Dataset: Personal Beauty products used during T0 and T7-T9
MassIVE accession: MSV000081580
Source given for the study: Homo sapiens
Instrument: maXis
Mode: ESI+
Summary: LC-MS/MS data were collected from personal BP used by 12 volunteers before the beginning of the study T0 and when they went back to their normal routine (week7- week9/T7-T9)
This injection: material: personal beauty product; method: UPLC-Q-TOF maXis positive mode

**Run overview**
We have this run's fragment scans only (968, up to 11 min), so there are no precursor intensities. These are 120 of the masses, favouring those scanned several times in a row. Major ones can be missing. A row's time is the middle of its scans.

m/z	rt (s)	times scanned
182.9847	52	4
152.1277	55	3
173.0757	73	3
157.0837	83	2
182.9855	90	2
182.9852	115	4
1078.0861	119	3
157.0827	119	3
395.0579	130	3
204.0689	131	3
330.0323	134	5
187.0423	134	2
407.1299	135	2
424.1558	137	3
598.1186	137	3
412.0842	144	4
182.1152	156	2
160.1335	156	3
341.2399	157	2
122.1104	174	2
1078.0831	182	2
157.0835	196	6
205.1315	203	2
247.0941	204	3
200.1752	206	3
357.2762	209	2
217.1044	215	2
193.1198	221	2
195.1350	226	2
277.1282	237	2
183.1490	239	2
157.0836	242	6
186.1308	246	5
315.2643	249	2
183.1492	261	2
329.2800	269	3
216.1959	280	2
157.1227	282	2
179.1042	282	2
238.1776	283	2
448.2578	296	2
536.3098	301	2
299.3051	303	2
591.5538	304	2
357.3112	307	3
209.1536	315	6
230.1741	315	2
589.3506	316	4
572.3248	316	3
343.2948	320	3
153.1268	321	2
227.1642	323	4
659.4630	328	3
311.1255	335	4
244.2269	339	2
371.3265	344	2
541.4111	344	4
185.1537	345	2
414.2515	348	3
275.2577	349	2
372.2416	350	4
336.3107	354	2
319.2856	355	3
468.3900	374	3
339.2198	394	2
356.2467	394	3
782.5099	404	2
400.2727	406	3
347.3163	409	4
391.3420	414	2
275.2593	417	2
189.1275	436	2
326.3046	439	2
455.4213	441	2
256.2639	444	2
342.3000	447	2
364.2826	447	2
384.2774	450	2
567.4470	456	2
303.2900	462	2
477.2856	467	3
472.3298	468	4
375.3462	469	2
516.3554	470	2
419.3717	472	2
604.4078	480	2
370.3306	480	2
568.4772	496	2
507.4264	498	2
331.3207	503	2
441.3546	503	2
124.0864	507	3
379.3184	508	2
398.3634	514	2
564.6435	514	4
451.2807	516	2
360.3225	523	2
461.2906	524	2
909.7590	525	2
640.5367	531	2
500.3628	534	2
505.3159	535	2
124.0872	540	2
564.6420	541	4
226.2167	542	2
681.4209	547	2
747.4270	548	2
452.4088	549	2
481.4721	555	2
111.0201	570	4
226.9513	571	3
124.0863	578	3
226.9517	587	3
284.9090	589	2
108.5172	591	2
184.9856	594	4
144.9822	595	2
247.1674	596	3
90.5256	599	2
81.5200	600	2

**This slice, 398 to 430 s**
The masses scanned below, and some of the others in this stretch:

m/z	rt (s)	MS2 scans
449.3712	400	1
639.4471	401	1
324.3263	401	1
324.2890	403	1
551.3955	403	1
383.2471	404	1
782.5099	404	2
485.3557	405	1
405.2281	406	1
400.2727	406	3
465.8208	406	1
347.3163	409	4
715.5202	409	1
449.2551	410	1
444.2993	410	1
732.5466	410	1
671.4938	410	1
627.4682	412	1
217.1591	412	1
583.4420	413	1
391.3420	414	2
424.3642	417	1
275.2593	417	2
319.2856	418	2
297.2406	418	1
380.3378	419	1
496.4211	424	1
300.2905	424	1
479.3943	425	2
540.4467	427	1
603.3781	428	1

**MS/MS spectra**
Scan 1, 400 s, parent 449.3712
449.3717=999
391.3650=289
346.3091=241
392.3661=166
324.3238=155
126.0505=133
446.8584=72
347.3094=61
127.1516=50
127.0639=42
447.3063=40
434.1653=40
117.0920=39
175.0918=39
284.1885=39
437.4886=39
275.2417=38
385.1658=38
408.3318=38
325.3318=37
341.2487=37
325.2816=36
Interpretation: Best ion formula, uncertain: C25H50N2NaO3+. A better scan would help confirm this.

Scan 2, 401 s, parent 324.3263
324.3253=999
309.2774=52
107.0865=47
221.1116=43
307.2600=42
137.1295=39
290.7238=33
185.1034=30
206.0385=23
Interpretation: Best ion formula, uncertain: C21H42NO+. A better scan would help confirm this.

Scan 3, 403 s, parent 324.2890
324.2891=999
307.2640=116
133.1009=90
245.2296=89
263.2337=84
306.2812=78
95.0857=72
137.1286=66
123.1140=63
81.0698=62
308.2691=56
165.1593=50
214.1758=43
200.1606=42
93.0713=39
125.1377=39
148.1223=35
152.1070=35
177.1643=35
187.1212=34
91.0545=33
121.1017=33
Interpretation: The ion is C20H38NO2+.

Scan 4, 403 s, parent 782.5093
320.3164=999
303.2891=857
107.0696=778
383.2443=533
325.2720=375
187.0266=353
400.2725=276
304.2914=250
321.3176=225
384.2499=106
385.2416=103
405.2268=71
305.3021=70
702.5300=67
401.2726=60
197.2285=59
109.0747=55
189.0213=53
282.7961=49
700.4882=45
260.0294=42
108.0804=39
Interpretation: Likely formula C18H38O6S ([2M+NH4]+, ion C36H80NO12S2+). Another ion of the same compound would help confirm this.
Fragment ions:
700.4882: C35H74NO8S2+
401.2726: C22H41O4S+
325.2720: C20H37O3+
303.2891: C18H39O3+
189.0213: C7H9O4S+
187.0266: C4H11O6S+
107.0696: C4H11O3+

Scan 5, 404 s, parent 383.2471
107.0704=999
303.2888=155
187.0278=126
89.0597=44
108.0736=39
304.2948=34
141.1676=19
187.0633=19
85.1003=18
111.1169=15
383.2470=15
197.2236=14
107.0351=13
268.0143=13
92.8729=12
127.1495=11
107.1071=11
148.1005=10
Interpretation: Appears at about the same time as scan 4, and together they fit one molecule, C18H38O6S, as [2M+NH4]+ there and [M+H]+ here. Likely 2-(2-tetradecoxyethoxy)ethyl hydrogen sulfate, CCCCCCCCCCCCCCOCCOCCOS(=O)(=O)O or a close isomer (C18H38O6S, [M+H]+). Class: Organic sulfuric acids and derivatives.
Fragment ions:
383.2470: C18H39O6S+ (precursor)
303.2888: C18H39O3+ (SO3 lost)
187.0278: C4H11O6S+
107.0704: C4H11O3+
89.0597: C4H9O2+

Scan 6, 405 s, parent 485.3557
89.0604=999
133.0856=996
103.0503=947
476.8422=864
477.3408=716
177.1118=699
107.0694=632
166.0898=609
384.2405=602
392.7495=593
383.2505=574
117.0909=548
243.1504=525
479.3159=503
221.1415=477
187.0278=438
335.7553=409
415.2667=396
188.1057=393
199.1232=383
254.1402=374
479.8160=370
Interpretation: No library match. No formula scored well. Low-mass fragments fit 107.0694 C4H11O3+, 89.0604 C4H9O2+.

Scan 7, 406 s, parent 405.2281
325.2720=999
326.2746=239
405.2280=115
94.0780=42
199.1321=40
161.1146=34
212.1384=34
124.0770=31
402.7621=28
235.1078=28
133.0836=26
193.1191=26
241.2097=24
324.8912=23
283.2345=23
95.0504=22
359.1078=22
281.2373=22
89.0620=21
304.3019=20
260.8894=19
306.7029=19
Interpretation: Comes out with scan 5, and together they fit one molecule, C18H38O6S, as [M+H]+ there and [M+Na]+ here. That would make the ion C18H38NaO6S+.
Candidates for C18H38O6S [M+Na]+, with the chance of each:
2-(2-tetradecoxyethoxy)ethyl hydrogen sulfate, CCCCCCCCCCCCCCOCCOCCOS(=O)(=O)O 29%
other 71%
Fragment ions:
405.2280: C18H38NaO6S+ (precursor)
325.2720: C18H38NaO3+ (SO3 lost)

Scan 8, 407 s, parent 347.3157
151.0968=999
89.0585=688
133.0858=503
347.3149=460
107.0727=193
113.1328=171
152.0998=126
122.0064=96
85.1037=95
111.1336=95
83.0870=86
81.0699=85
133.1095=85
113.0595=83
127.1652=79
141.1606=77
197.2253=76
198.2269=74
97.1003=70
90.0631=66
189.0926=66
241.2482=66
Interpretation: [M+H]+ of C20H42O4; a weak lead is 2-[2-(2-tetradecoxyethoxy)ethoxy]ethanol, CCCCCCCCCCCCCCOCCOCCOCCO or something close to it.
Fragment ions:
347.3149: C20H43O4+ (precursor)
197.2253: C14H29+
151.0968: C6H15O4+
113.1328: C8H17+
113.0595: C6H9O2+
97.1003: C7H13+
81.0699: C6H9+

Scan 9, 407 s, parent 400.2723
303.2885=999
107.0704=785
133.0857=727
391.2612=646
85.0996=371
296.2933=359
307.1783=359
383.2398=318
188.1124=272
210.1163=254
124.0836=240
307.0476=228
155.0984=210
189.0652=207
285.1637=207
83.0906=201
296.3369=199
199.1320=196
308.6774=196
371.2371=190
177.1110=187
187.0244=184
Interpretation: Elutes with scan 5, and together they fit one molecule, C18H38O6S, as [M+H]+ there and [M+NH4]+ here. The ion is then C18H42NO6S+.

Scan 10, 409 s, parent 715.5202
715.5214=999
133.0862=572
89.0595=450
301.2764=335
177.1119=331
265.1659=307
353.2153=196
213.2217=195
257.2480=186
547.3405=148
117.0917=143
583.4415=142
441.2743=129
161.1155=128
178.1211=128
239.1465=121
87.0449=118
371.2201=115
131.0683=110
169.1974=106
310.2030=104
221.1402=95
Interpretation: Likely formula C36H74O13 ([M+H]+, ion C36H75O13+).
Fragment ions:
715.5214: C36H75O13+ (precursor)
583.4415: C30H63O10+
371.2201: C23H31O4+
353.2153: C16H33O8+
265.1659: C12H25O6+
257.2480: C16H33O2+
213.2217: C14H29O+
177.1119: C8H17O4+
133.0862: C6H13O3+
117.0917: C6H13O2+
89.0595: C4H9O2+
87.0449: C4H7O2+

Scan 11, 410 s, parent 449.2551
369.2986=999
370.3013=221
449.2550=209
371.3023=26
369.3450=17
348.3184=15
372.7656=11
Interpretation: Likely 2-[2-(2-tetradecoxyethoxy)ethoxy]ethyl hydrogen sulfate, CCCCCCCCCCCCCCOCCOCCOCCOS(=O)(=O)O or a close isomer (C20H42O7S, [M+Na]+).
Fragment ions:
449.2550: C20H42NaO7S+ (precursor)
369.2986: C20H42NaO4+ (SO3 lost)

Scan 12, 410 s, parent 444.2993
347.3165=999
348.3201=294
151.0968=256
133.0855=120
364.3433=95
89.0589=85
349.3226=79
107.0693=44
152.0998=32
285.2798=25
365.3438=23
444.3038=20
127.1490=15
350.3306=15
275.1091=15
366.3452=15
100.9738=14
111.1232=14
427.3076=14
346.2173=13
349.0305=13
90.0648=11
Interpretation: Elutes with scan 11, and together they fit one molecule, C20H42O7S, as [M+Na]+ there and [M+NH4]+ here. The ion is then C20H46NO7S+.
Candidates for C20H42O7S [M+NH4]+, with the chance of each:
2-[2-(2-tetradecoxyethoxy)ethoxy]ethyl hydrogen sulfate, CCCCCCCCCCCCCCOCCOCCOCCOS(=O)(=O)O 50%
other 50%
Fragment ions:
444.3038: C20H46NO7S+ (precursor)
347.3165: C20H43O4+ (H3NO3S lost)
151.0968: C6H15O4+
133.0855: C6H13O3+
107.0693: C4H11O3+
89.0589: C4H9O2+

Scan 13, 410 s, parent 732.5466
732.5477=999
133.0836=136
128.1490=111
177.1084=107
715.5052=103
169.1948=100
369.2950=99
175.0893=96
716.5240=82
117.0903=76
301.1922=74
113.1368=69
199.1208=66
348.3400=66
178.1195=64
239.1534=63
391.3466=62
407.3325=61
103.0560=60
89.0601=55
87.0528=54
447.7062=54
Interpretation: Appears at about the same time as scan 10, and the two masses fit one molecule, C36H74O13, as [M+H]+ there and [M+NH4]+ here. That would make the ion C36H78NO13+.

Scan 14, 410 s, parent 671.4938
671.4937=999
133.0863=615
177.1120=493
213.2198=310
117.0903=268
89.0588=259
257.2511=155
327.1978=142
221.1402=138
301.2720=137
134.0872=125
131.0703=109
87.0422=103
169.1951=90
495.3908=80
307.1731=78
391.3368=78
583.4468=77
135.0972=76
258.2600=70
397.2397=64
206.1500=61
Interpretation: [M+H]+ of C34H70O12; a weak lead is CCCCCCCCCCCCOCCOCCOCCOCCOCCOCCOCCOCCOCCOCCOCCO or something close to it. Class: Organooxygen compounds.
Fragment ions:
671.4937: C34H71O12+ (precursor)
495.3908: C26H55O8+
397.2397: C18H37O9+
327.1978: C21H27O3+
307.1731: C14H27O7+
301.2720: C18H37O3+
213.2198: C14H29O+
177.1120: C8H17O4+
169.1951: C12H25+
133.0863: C6H13O3+
131.0703: C6H11O3+
117.0903: C6H13O2+
89.0588: C4H9O2+

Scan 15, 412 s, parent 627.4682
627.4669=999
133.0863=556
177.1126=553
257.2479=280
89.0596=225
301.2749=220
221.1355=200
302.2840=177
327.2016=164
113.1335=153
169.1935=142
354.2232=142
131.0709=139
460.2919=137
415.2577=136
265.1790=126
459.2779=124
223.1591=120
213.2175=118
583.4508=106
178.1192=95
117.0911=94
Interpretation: Likely formula C32H66O11 ([M+H]+, ion C32H67O11+).
Candidates for C32H66O11 [M+H]+, with the chance of each:
CCCCCCCCCCCCOCCOCCOCCOCCOCCOCCOCCOCCOCCOCCO 46%
other 54%
Fragment ions:
627.4669: C32H67O11+ (precursor)
459.2779: C20H43O11+
327.2016: C14H31O8+
301.2749: C18H37O3+
265.1790: C16H25O3+
257.2479: C16H33O2+
177.1126: C8H17O4+
169.1935: C12H25+
133.0863: C6H13O3+
131.0709: C6H11O3+
117.0911: C6H13O2+
113.1335: C8H17+
89.0596: C4H9O2+

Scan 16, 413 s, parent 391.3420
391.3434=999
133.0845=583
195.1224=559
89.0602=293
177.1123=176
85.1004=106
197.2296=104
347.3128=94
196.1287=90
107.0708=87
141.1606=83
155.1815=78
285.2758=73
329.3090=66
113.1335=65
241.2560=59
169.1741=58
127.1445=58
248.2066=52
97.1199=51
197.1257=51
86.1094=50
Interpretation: [M+H]+ of C22H46O5; a weak lead is 2-[2-[2-(2-tetradecoxyethoxy)ethoxy]ethoxy]ethanol, CCCCCCCCCCCCCCOCCOCCOCCOCCO or something close to it.
Candidates for C22H46O5 [M+H]+, with the chance of each:
2-[2-[2-(2-tetradecoxyethoxy)ethoxy]ethoxy]ethanol, CCCCCCCCCCCCCCOCCOCCOCCOCCO 48%
other 52%
Fragment ions:
391.3434: C22H47O5+ (precursor)
347.3128: C20H43O4+ (C2H4O lost)
195.1224: C8H19O5+
113.1335: C8H17+
107.0708: C4H11O3+
85.1004: C6H13+

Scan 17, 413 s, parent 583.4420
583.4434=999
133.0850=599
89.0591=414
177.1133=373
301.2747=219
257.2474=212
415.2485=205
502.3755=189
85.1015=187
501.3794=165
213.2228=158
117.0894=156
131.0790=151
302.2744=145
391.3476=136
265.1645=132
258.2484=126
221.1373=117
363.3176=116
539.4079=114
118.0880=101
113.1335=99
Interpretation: [M+H]+ of C30H62O10; a weak lead is Polidocanol, CCCCCCCCCCCCOCCOCCOCCOCCOCCOCCOCCOCCOCCO or something close to it.

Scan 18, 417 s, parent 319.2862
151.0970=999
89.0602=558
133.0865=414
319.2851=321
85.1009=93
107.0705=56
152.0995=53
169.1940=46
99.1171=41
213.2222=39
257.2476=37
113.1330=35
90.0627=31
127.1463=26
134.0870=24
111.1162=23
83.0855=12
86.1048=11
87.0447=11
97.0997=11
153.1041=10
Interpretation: The ion is C18H39O4+.
Fragment ions:
319.2851: C18H39O4+ (precursor)
169.1940: C12H25+
151.0970: C6H15O4+
107.0705: C4H11O3+
99.1171: C7H15+
85.1009: C6H13+

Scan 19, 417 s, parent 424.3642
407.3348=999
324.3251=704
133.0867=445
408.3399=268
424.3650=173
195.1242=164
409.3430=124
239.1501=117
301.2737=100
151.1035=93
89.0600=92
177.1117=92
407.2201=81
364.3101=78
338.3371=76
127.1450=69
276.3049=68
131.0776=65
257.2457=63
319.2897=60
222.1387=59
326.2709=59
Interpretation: Best ion formula, uncertain: C22H50NO6+.
Fragment ions:
424.3650: C22H50NO6+ (precursor)
407.3348: C22H47O6+ (NH3 lost)
326.2709: C19H36NO3+
324.3251: C21H42NO+
239.1501: C10H23O6+
195.1242: C8H19O5+

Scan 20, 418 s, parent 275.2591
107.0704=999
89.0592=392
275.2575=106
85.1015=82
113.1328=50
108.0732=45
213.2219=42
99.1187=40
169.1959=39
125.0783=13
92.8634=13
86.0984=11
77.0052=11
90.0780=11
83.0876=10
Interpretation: [M+H]+ of C16H34O3; a weak lead is 2-(2-dodecoxyethoxy)ethanol, CCCCCCCCCCCCOCCOCCO or something close to it.
Candidates for C16H34O3 [M+H]+, with the chance of each:
2-(2-dodecoxyethoxy)ethanol, CCCCCCCCCCCCOCCOCCO 43%
other 57%
Fragment ions:
275.2575: C16H35O3+ (precursor)
213.2219: C14H29O+ (C2H6O2 lost)
113.1328: C8H17+
107.0704: C4H11O3+
85.1015: C6H13+

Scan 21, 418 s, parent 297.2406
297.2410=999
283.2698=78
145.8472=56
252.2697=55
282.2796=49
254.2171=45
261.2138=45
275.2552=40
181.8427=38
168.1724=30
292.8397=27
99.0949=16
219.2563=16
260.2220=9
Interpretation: Comes out with scan 20, and together they fit one molecule, C16H34O3, as [M+H]+ there and [M+Na]+ here. That would make the ion C16H34NaO3+.

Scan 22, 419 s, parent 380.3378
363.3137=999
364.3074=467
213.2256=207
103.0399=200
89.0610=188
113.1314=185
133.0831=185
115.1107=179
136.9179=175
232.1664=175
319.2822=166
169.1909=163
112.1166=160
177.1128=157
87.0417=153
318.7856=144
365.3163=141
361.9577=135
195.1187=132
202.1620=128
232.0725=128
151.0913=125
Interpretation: Best ion formula, uncertain: C20H46NO5+.

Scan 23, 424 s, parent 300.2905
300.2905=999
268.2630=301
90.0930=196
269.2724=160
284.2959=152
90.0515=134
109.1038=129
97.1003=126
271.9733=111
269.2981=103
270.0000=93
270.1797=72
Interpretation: Best ion formula, uncertain: C18H38NO2+.

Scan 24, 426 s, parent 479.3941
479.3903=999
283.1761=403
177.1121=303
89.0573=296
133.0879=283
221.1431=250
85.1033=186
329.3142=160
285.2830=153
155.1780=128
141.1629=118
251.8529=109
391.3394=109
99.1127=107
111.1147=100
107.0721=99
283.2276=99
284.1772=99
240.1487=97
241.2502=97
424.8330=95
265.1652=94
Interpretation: Best ion formula, uncertain: C26H55O7+.

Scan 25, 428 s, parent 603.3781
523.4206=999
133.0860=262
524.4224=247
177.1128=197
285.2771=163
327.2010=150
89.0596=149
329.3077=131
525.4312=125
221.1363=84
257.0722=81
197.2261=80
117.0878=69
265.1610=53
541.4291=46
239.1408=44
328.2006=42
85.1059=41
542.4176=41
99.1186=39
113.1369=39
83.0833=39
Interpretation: Likely formula C28H58O11S ([M+H]+, ion C28H59O11S+). Class: Organic sulfuric acids and derivatives.
Candidates for C28H58O11S [M+H]+, with the chance of each:
CCCCCCCCCCCCCCOCCOCCOCCOCCOCCOCCOCCOS(=O)(=O)O 52%
other 48%
Fragment ions:
523.4206: C28H59O8+ (SO3 lost)
329.3077: C20H41O3+
285.2771: C18H37O2+
265.1610: C16H25OS+
239.1408: C17H19O+
197.2261: C14H29+
177.1128: C8H17O4+
133.0860: C6H13O3+
89.0596: C4H9O2+

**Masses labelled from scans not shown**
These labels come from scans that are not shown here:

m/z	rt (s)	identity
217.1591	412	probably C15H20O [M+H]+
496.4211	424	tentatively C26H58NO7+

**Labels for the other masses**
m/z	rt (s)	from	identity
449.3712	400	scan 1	tentatively C25H50N2NaO3+
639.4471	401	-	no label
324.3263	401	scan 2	tentatively C21H42NO+
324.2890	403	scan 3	probably C20H38NO2+
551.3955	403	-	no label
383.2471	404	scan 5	likely 2-(2-tetradecoxyethoxy)ethyl hydrogen sulfate or an isomer, C18H38O6S [M+H]+, usually a lab contaminant
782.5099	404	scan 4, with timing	probably [2M+NH4]+ of the molecule that gives 383.2471 (C18H38O6S), usually a lab contaminant
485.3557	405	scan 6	no label
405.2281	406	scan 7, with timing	probably [M+Na]+ of the molecule that gives 383.2471 (C18H38O6S), usually a lab contaminant
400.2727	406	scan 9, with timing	probably [M+NH4]+ of the molecule that gives 383.2471 (C18H38O6S), usually a lab contaminant
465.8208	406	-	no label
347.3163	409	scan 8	tentatively 2-[2-(2-tetradecoxyethoxy)ethoxy]ethanol or an isomer, C20H42O4 [M+H]+, usually a lab contaminant
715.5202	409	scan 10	probably C36H74O13 [M+H]+
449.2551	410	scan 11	likely 2-[2-(2-tetradecoxyethoxy)ethoxy]ethyl hydrogen sulfate or an isomer, C20H42O7S [M+Na]+, usually a lab contaminant
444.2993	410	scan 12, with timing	probably [M+NH4]+ of the molecule that gives 449.2551 (C20H42O7S), usually a lab contaminant
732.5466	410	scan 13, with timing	probably [M+NH4]+ of the molecule that gives 715.5202 (C36H74O13)
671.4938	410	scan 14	tentatively CCCCCCCCCCCCOCCOCCOCCOCCOCCOCCOCCOCCOCCOCCOCCO or an isomer, C34H70O12 [M+H]+, usually a lab contaminant
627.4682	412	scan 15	probably C32H66O11 [M+H]+
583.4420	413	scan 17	tentatively Polidocanol or an isomer, C30H62O10 [M+H]+, usually a lab contaminant
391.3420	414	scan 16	tentatively 2-[2-[2-(2-tetradecoxyethoxy)ethoxy]ethoxy]ethanol or an isomer, C22H46O5 [M+H]+, usually a lab contaminant
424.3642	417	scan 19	tentatively C22H50NO6+
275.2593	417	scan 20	tentatively 2-(2-dodecoxyethoxy)ethanol or an isomer, C16H34O3 [M+H]+, usually a lab contaminant
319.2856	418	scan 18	C18H39O4+
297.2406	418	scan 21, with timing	probably [M+Na]+ of the molecule that gives 275.2593 (tentatively 2-(2-dodecoxyethoxy)ethanol or an isomer), usually a lab contaminant
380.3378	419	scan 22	tentatively C20H46NO5+
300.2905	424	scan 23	tentatively C18H38NO2+
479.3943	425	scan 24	tentatively C26H55O7+
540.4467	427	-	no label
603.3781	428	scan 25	probably C28H58O11S [M+H]+

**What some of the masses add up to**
- At 404 s, 4 masses probably come from one molecule, likely 2-(2-tetradecoxyethoxy)ethyl hydrogen sulfate or an isomer (C18H38O6S), usually a lab contaminant: 383.2471 [M+H]+, 405.2281 [M+Na]+, 400.2727 [M+NH4]+ and 782.5099 [2M+NH4]+.
- At 409 s, 2 masses probably come from one molecule, C36H74O13: 715.5202 [M+H]+ and 732.5466 [M+NH4]+.
- At 410 s, 2 masses probably come from one molecule, likely 2-[2-(2-tetradecoxyethoxy)ethoxy]ethyl hydrogen sulfate or an isomer (C20H42O7S), usually a lab contaminant: 449.2551 [M+Na]+ and 444.2993 [M+NH4]+.
- At 417 s, 2 masses probably come from one molecule, tentatively 2-(2-dodecoxyethoxy)ethanol or an isomer (C16H34O3), usually a lab contaminant: 275.2593 [M+H]+ and 297.2406 [M+Na]+.